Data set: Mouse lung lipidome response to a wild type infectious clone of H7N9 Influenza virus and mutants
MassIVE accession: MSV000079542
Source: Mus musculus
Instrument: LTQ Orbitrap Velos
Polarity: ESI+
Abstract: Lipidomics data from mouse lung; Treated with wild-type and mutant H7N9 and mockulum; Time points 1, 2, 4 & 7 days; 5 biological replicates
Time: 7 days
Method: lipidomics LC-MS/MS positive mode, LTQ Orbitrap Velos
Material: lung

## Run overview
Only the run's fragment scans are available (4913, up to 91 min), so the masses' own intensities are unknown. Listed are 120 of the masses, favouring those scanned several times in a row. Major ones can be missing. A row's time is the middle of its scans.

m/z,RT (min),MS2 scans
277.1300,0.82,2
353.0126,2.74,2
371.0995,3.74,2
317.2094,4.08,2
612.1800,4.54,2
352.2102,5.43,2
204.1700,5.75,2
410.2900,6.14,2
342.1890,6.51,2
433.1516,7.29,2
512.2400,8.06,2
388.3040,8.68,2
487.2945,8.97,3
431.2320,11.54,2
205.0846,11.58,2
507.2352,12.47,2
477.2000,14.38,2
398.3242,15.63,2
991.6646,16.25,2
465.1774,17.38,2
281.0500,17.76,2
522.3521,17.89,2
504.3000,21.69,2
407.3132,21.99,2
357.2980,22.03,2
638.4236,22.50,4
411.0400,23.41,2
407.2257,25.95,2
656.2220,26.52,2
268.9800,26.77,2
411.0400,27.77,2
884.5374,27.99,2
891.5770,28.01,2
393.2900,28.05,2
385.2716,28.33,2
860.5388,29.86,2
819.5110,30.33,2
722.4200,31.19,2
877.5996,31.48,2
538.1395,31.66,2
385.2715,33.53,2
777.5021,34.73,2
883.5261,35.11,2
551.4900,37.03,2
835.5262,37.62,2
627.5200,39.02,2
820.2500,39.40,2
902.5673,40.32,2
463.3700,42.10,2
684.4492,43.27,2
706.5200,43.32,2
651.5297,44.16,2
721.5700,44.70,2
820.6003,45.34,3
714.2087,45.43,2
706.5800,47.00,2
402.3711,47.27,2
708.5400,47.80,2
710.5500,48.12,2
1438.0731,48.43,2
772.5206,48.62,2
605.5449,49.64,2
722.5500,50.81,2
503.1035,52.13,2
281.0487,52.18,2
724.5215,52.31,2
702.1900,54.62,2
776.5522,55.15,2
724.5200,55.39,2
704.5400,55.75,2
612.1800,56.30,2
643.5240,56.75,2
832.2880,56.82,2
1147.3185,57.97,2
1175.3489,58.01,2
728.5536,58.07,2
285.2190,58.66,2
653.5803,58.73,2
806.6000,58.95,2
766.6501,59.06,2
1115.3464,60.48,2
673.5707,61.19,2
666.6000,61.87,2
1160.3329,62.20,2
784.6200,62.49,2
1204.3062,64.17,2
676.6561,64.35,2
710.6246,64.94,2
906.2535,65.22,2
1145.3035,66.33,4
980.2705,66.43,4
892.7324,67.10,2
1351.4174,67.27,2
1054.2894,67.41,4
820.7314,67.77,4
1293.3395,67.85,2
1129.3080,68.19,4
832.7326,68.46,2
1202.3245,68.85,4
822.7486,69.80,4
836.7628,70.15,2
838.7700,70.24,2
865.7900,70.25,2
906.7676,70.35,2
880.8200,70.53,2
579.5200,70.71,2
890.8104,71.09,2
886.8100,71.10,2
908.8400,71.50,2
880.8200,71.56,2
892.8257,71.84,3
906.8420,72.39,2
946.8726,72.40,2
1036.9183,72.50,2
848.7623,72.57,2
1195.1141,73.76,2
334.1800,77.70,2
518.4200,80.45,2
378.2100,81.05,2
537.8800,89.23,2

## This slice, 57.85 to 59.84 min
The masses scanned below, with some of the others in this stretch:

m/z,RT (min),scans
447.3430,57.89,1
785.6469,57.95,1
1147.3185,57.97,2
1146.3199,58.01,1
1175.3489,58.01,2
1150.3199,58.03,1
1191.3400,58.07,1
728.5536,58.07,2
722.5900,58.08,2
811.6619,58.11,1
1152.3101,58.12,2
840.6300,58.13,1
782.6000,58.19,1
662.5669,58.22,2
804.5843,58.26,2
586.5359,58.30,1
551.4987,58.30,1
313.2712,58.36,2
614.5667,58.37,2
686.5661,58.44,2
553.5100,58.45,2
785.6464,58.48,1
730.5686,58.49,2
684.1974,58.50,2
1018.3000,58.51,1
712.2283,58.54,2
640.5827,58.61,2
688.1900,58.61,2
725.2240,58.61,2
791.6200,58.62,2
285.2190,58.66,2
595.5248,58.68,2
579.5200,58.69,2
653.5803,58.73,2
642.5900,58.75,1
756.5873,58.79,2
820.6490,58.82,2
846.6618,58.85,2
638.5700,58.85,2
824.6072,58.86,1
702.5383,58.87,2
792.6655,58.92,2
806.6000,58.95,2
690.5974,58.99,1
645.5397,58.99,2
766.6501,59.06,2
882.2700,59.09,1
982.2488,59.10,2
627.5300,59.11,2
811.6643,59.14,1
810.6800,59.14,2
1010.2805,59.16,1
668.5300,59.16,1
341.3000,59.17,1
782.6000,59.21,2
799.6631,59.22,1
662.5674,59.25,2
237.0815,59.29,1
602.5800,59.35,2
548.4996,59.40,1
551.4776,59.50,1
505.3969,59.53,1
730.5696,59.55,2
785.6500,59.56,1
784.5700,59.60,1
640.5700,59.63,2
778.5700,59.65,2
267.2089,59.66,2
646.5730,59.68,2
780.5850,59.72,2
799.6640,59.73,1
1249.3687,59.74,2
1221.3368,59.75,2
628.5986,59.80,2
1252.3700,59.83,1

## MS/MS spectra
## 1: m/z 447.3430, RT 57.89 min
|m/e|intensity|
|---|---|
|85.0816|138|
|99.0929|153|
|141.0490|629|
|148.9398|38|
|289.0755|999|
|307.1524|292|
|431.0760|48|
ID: Best ion formula, uncertain: C28H47O4+. A better scan would help confirm this. Much of the strong signal is not assigned to this ion.

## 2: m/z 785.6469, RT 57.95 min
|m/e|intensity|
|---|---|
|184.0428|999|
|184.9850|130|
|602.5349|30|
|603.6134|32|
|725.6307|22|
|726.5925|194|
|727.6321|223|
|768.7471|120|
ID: Best ion formula, uncertain: C45H90N2O6P+. A better scan would help confirm this.

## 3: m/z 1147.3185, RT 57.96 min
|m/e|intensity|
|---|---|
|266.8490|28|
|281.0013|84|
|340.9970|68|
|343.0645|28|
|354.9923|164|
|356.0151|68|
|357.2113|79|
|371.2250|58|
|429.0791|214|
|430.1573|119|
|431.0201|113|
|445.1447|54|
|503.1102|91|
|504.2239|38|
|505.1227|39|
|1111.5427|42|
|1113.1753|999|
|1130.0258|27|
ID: Fragments: 371.2250 C16H35O9+, 357.2113 C15H33O9+, 354.9923 C13H7O12+, 340.9970 C9H9O14+. Best ion formula, uncertain: C54H60NaO26+. Much of the strong signal is not assigned to this ion.

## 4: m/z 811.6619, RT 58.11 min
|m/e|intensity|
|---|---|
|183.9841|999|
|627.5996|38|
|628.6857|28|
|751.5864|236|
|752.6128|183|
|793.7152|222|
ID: Best ion formula, uncertain: C47H92N2O6P+. Another ion of the same compound would help confirm this. Much of the strong signal is not assigned to this ion.

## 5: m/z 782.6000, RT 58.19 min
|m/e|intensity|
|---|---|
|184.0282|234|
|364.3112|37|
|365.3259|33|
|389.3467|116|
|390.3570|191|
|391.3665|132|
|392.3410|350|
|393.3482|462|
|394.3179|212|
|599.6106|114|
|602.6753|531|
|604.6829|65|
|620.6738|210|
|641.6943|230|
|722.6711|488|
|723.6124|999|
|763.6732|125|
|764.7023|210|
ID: Best ion formula, uncertain: C45H85NO7P+. A better scan would help confirm this.

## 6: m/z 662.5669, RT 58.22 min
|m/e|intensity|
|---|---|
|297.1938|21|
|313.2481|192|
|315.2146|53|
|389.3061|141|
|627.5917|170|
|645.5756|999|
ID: Best ion formula, uncertain: C41H76NO5+. Much of the strong signal is not assigned to this ion.

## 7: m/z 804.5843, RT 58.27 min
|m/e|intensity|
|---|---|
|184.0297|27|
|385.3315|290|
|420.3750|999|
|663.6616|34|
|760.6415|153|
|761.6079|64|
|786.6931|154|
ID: Best ion formula, uncertain: C47H83NO7P+. A better scan would help confirm this.

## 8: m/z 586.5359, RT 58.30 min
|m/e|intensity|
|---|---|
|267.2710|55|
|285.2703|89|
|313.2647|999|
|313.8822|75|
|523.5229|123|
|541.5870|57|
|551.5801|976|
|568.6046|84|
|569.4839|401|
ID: Best ion formula, uncertain: C35H72NO5+. A better scan would help confirm this. Much of the strong signal is not assigned to this ion.

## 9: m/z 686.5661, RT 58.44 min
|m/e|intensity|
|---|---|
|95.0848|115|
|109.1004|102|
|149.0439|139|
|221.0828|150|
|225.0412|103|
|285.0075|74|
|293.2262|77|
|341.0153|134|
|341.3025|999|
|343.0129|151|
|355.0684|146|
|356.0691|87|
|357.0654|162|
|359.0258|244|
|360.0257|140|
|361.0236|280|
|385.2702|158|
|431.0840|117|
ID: Level 3: C43H72O5 | [M+NH4]+ | DG 18:0_22:6 or isomer.

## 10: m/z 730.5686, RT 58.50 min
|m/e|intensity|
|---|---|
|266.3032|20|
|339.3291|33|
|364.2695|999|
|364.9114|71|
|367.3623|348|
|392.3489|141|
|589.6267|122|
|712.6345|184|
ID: Best ion formula, uncertain: C41H81NO7P+. A better scan would help confirm this.

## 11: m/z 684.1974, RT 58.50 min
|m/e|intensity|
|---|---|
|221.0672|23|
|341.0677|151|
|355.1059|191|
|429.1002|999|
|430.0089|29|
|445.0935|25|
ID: Reads as siloxane background ion. A better scan would help confirm this.

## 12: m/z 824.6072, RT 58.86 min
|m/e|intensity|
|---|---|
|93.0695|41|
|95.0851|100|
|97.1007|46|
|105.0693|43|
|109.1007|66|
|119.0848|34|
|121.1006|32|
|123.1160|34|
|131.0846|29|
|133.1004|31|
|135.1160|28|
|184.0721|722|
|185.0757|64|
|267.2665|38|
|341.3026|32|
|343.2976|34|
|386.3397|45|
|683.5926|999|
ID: Composition C47H87NO8P+; not identified further. Class: Glycerophospholipids.

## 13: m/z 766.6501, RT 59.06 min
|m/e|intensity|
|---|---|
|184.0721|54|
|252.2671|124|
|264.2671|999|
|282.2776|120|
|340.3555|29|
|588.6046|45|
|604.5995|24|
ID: Fragments: 264.2671 C18H34N+, 252.2671 C17H34N+. Likely formula C46H89NO8 ([M+H-H2O]+, ion C46H88NO7+). Class: Sphingolipids.

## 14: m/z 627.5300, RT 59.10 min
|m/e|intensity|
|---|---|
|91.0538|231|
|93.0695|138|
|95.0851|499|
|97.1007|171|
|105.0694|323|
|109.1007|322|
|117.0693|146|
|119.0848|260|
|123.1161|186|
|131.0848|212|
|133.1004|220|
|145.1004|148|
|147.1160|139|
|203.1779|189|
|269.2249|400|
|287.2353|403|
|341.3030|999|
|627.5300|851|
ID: Assigned product ions: 341.3030 C21H41O3+, 287.2353 C20H31O+, 269.2249 C20H29+, 95.0851 C7H11+. Likely formula C41H72O5 ([M+H-H2O]+, ion C41H71O4+).

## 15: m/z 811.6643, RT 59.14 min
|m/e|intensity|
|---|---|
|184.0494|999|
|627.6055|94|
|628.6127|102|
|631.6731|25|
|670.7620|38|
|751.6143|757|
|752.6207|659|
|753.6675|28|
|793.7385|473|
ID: Best ion formula, uncertain: C47H92N2O6P+. Another ion of the same compound would help confirm this.

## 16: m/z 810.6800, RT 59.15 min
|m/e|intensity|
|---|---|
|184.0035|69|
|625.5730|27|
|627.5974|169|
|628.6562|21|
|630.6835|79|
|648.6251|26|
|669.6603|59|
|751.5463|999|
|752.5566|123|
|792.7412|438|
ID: Best ion formula, uncertain: C48H92NO8+. A better scan would help confirm this. Much of the strong signal is not assigned to this ion.

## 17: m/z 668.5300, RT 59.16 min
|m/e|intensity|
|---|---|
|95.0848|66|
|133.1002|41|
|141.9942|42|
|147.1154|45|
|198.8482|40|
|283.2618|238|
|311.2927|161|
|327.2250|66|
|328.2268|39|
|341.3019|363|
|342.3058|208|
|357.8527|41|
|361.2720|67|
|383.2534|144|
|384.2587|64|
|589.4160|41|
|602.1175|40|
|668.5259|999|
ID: Low-mass fragments fit 147.1154 C11H15+, 133.1002 C10H13+, 95.0848 C7H11+. Formula: undetermined. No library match.

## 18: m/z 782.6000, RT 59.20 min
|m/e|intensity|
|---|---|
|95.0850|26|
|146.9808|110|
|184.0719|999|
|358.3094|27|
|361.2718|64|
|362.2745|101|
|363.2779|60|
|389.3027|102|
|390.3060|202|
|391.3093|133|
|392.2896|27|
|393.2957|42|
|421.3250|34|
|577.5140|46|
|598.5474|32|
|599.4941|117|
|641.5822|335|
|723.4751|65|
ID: Precursor loses C2H8NO4P to 641.5822. Best ion formula, uncertain: C45H85NO7P+. A better scan would help confirm this.

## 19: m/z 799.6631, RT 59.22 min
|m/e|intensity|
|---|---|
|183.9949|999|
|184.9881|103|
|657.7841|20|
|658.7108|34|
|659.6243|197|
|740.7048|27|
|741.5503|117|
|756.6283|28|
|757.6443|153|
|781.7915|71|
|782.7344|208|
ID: Composition C46H92N2O6P+; not identified further. A better scan would help confirm this.

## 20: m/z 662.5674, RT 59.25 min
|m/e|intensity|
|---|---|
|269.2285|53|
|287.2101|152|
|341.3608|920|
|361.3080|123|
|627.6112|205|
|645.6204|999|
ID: Composition C41H76NO5+; not identified further. A better scan would help confirm this. Much of the strong signal is not assigned to this ion.

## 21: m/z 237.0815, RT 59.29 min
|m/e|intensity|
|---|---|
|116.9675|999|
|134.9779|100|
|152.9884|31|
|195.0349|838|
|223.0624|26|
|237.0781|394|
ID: Reads as inorganic or metal-containing ion.

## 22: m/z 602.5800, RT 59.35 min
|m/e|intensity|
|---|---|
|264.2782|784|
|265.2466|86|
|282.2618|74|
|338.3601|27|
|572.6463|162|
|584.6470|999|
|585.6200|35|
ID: Composition C40H76NO2+; not identified further. A better scan would help confirm this. Much of the strong signal is not assigned to this ion.

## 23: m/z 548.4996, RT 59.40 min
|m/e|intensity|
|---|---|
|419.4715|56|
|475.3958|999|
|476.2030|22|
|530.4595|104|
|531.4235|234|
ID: Composition C35H66NO3+; not identified further. A better scan would help confirm this. Much of the strong signal is not assigned to this ion.

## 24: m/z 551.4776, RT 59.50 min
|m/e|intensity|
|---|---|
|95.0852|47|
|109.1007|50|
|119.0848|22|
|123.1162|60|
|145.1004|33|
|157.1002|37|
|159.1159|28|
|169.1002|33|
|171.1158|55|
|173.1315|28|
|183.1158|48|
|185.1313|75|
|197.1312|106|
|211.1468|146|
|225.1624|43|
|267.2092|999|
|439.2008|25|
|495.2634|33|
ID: Peaks explained: 267.2092 C20H27+, 211.1468 C16H19+, 197.1312 C15H17+, 185.1313 C14H17+. Best ion formula, uncertain: C38H63O2+.
Ranked candidates for C38H62O2 [M+H]+: CCCCCCCCCCCCCCCCCC(=O)OCC=C(C)C=CC=C(C)C=CC1=C(C)C=CCC1(C)C (in silico), p=18%; something else, p=82%

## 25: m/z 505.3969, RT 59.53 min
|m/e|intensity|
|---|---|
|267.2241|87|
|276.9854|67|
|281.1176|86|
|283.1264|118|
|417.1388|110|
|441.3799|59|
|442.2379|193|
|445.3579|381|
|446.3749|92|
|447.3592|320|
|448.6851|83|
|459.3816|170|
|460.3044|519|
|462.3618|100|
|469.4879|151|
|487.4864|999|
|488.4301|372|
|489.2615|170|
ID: Best ion formula, uncertain: C30H53N2O4+. A better scan would help confirm this.

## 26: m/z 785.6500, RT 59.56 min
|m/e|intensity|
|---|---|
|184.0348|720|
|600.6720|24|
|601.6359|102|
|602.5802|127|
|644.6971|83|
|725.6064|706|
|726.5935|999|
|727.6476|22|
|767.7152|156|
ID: Best ion formula, uncertain: C45H90N2O6P+. A better scan would help confirm this.

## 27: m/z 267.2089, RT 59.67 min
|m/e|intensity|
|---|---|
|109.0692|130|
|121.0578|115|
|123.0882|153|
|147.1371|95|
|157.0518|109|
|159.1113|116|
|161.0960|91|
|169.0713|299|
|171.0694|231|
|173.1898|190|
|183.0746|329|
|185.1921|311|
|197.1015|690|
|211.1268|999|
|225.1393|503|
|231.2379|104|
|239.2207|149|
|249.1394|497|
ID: Composition C20H27+; not identified further. A better scan would help confirm this. Much of the strong signal is not assigned to this ion.

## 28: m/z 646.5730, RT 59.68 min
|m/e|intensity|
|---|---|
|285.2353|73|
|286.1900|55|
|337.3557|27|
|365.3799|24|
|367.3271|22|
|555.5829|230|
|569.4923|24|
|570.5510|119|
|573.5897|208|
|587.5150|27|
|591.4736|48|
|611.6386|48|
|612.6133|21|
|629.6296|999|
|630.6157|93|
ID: Reads as inorganic or metal-containing ion.

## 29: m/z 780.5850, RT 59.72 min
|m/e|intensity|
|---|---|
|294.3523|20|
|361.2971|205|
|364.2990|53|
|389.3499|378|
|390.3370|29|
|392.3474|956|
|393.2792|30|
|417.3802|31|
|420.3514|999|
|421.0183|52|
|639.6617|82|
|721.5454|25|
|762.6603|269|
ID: Best ion formula, uncertain: C45H83NO7P+.

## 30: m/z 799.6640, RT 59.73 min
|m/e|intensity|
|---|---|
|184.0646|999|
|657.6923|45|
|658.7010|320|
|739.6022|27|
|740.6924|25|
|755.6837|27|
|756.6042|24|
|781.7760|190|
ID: Probably PE-Cer 44:2;O2, C46H91N2O6P, as [M+H]+. A better scan would help confirm this.

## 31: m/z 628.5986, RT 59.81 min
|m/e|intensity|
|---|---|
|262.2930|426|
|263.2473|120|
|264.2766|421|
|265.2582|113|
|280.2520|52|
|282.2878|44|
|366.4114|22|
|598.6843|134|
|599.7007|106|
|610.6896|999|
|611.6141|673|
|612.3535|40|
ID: Composition C42H78NO2+; not identified further. A better scan would help confirm this. Much of the strong signal is not assigned to this ion.

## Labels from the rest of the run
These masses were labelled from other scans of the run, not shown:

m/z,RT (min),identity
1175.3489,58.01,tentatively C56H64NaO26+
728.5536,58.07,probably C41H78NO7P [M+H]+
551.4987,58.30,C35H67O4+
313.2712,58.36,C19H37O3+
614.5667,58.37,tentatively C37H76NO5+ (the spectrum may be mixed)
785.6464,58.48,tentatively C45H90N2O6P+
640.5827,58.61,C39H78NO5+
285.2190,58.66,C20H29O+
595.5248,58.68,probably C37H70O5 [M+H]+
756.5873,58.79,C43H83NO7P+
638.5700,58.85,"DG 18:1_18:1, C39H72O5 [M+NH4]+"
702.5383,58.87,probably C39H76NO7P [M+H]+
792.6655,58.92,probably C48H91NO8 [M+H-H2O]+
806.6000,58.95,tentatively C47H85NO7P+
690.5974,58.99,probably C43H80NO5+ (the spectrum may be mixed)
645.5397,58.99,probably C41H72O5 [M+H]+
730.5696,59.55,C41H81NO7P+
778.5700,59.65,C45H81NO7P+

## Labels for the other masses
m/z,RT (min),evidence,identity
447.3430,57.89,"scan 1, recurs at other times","tentatively C28H47O4+ (the spectrum may be mixed) (perhaps background, or a peak's tail)"
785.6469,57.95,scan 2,tentatively C45H90N2O6P+
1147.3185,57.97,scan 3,tentatively C54H60NaO26+ (the spectrum may be mixed)
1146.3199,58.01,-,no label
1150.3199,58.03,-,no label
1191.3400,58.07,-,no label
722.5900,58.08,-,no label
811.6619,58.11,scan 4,tentatively C47H92N2O6P+ (the spectrum may be mixed)
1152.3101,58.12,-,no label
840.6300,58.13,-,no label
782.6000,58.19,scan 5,tentatively C45H85NO7P+
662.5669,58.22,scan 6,tentatively C41H76NO5+ (the spectrum may be mixed)
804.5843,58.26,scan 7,tentatively C47H83NO7P+
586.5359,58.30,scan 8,tentatively C35H72NO5+ (the spectrum may be mixed)
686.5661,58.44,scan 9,"tentatively DG 18:0_22:6 or an isomer, C43H72O5 [M+NH4]+"
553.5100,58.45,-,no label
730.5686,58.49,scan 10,tentatively C41H81NO7P+
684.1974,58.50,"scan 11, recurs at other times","probably a siloxane background ion (perhaps background, or a peak's tail)"
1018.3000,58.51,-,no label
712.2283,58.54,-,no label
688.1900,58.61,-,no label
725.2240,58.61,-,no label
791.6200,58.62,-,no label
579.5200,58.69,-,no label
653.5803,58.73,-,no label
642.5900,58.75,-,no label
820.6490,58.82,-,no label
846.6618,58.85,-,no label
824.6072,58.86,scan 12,C47H87NO8P+
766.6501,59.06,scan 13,probably C46H89NO8 [M+H-H2O]+
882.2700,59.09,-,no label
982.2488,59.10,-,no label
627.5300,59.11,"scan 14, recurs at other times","probably C41H72O5 [M+H-H2O]+ (perhaps background, or a peak's tail)"
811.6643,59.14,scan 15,tentatively C47H92N2O6P+
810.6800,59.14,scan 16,tentatively C48H92NO8+ (the spectrum may be mixed)
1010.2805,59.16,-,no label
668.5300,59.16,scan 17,no label
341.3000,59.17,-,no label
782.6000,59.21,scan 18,tentatively C45H85NO7P+
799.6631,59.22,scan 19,probably C46H92N2O6P+
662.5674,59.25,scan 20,probably C41H76NO5+ (the spectrum may be mixed)
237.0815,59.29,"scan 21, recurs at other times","probably an inorganic or metal-containing ion (perhaps background, or a peak's tail)"
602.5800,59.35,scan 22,probably C40H76NO2+ (the spectrum may be mixed)
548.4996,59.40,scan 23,probably C35H66NO3+ (the spectrum may be mixed)
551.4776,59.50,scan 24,tentatively C38H63O2+
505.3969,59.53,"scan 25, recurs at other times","tentatively C30H53N2O4+ (perhaps background, or a peak's tail)"
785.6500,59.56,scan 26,tentatively C45H90N2O6P+
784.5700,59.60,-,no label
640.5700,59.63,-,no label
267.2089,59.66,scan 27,probably C20H27+ (the spectrum may be mixed)
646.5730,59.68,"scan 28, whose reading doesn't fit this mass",no label
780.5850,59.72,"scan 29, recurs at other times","tentatively C45H83NO7P+ (perhaps background, or a peak's tail)"
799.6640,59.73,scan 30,"likely PE-Cer 44:2;O2, C46H91N2O6P [M+H]+"
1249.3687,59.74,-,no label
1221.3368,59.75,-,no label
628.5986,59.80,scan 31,probably C42H78NO2+ (the spectrum may be mixed)
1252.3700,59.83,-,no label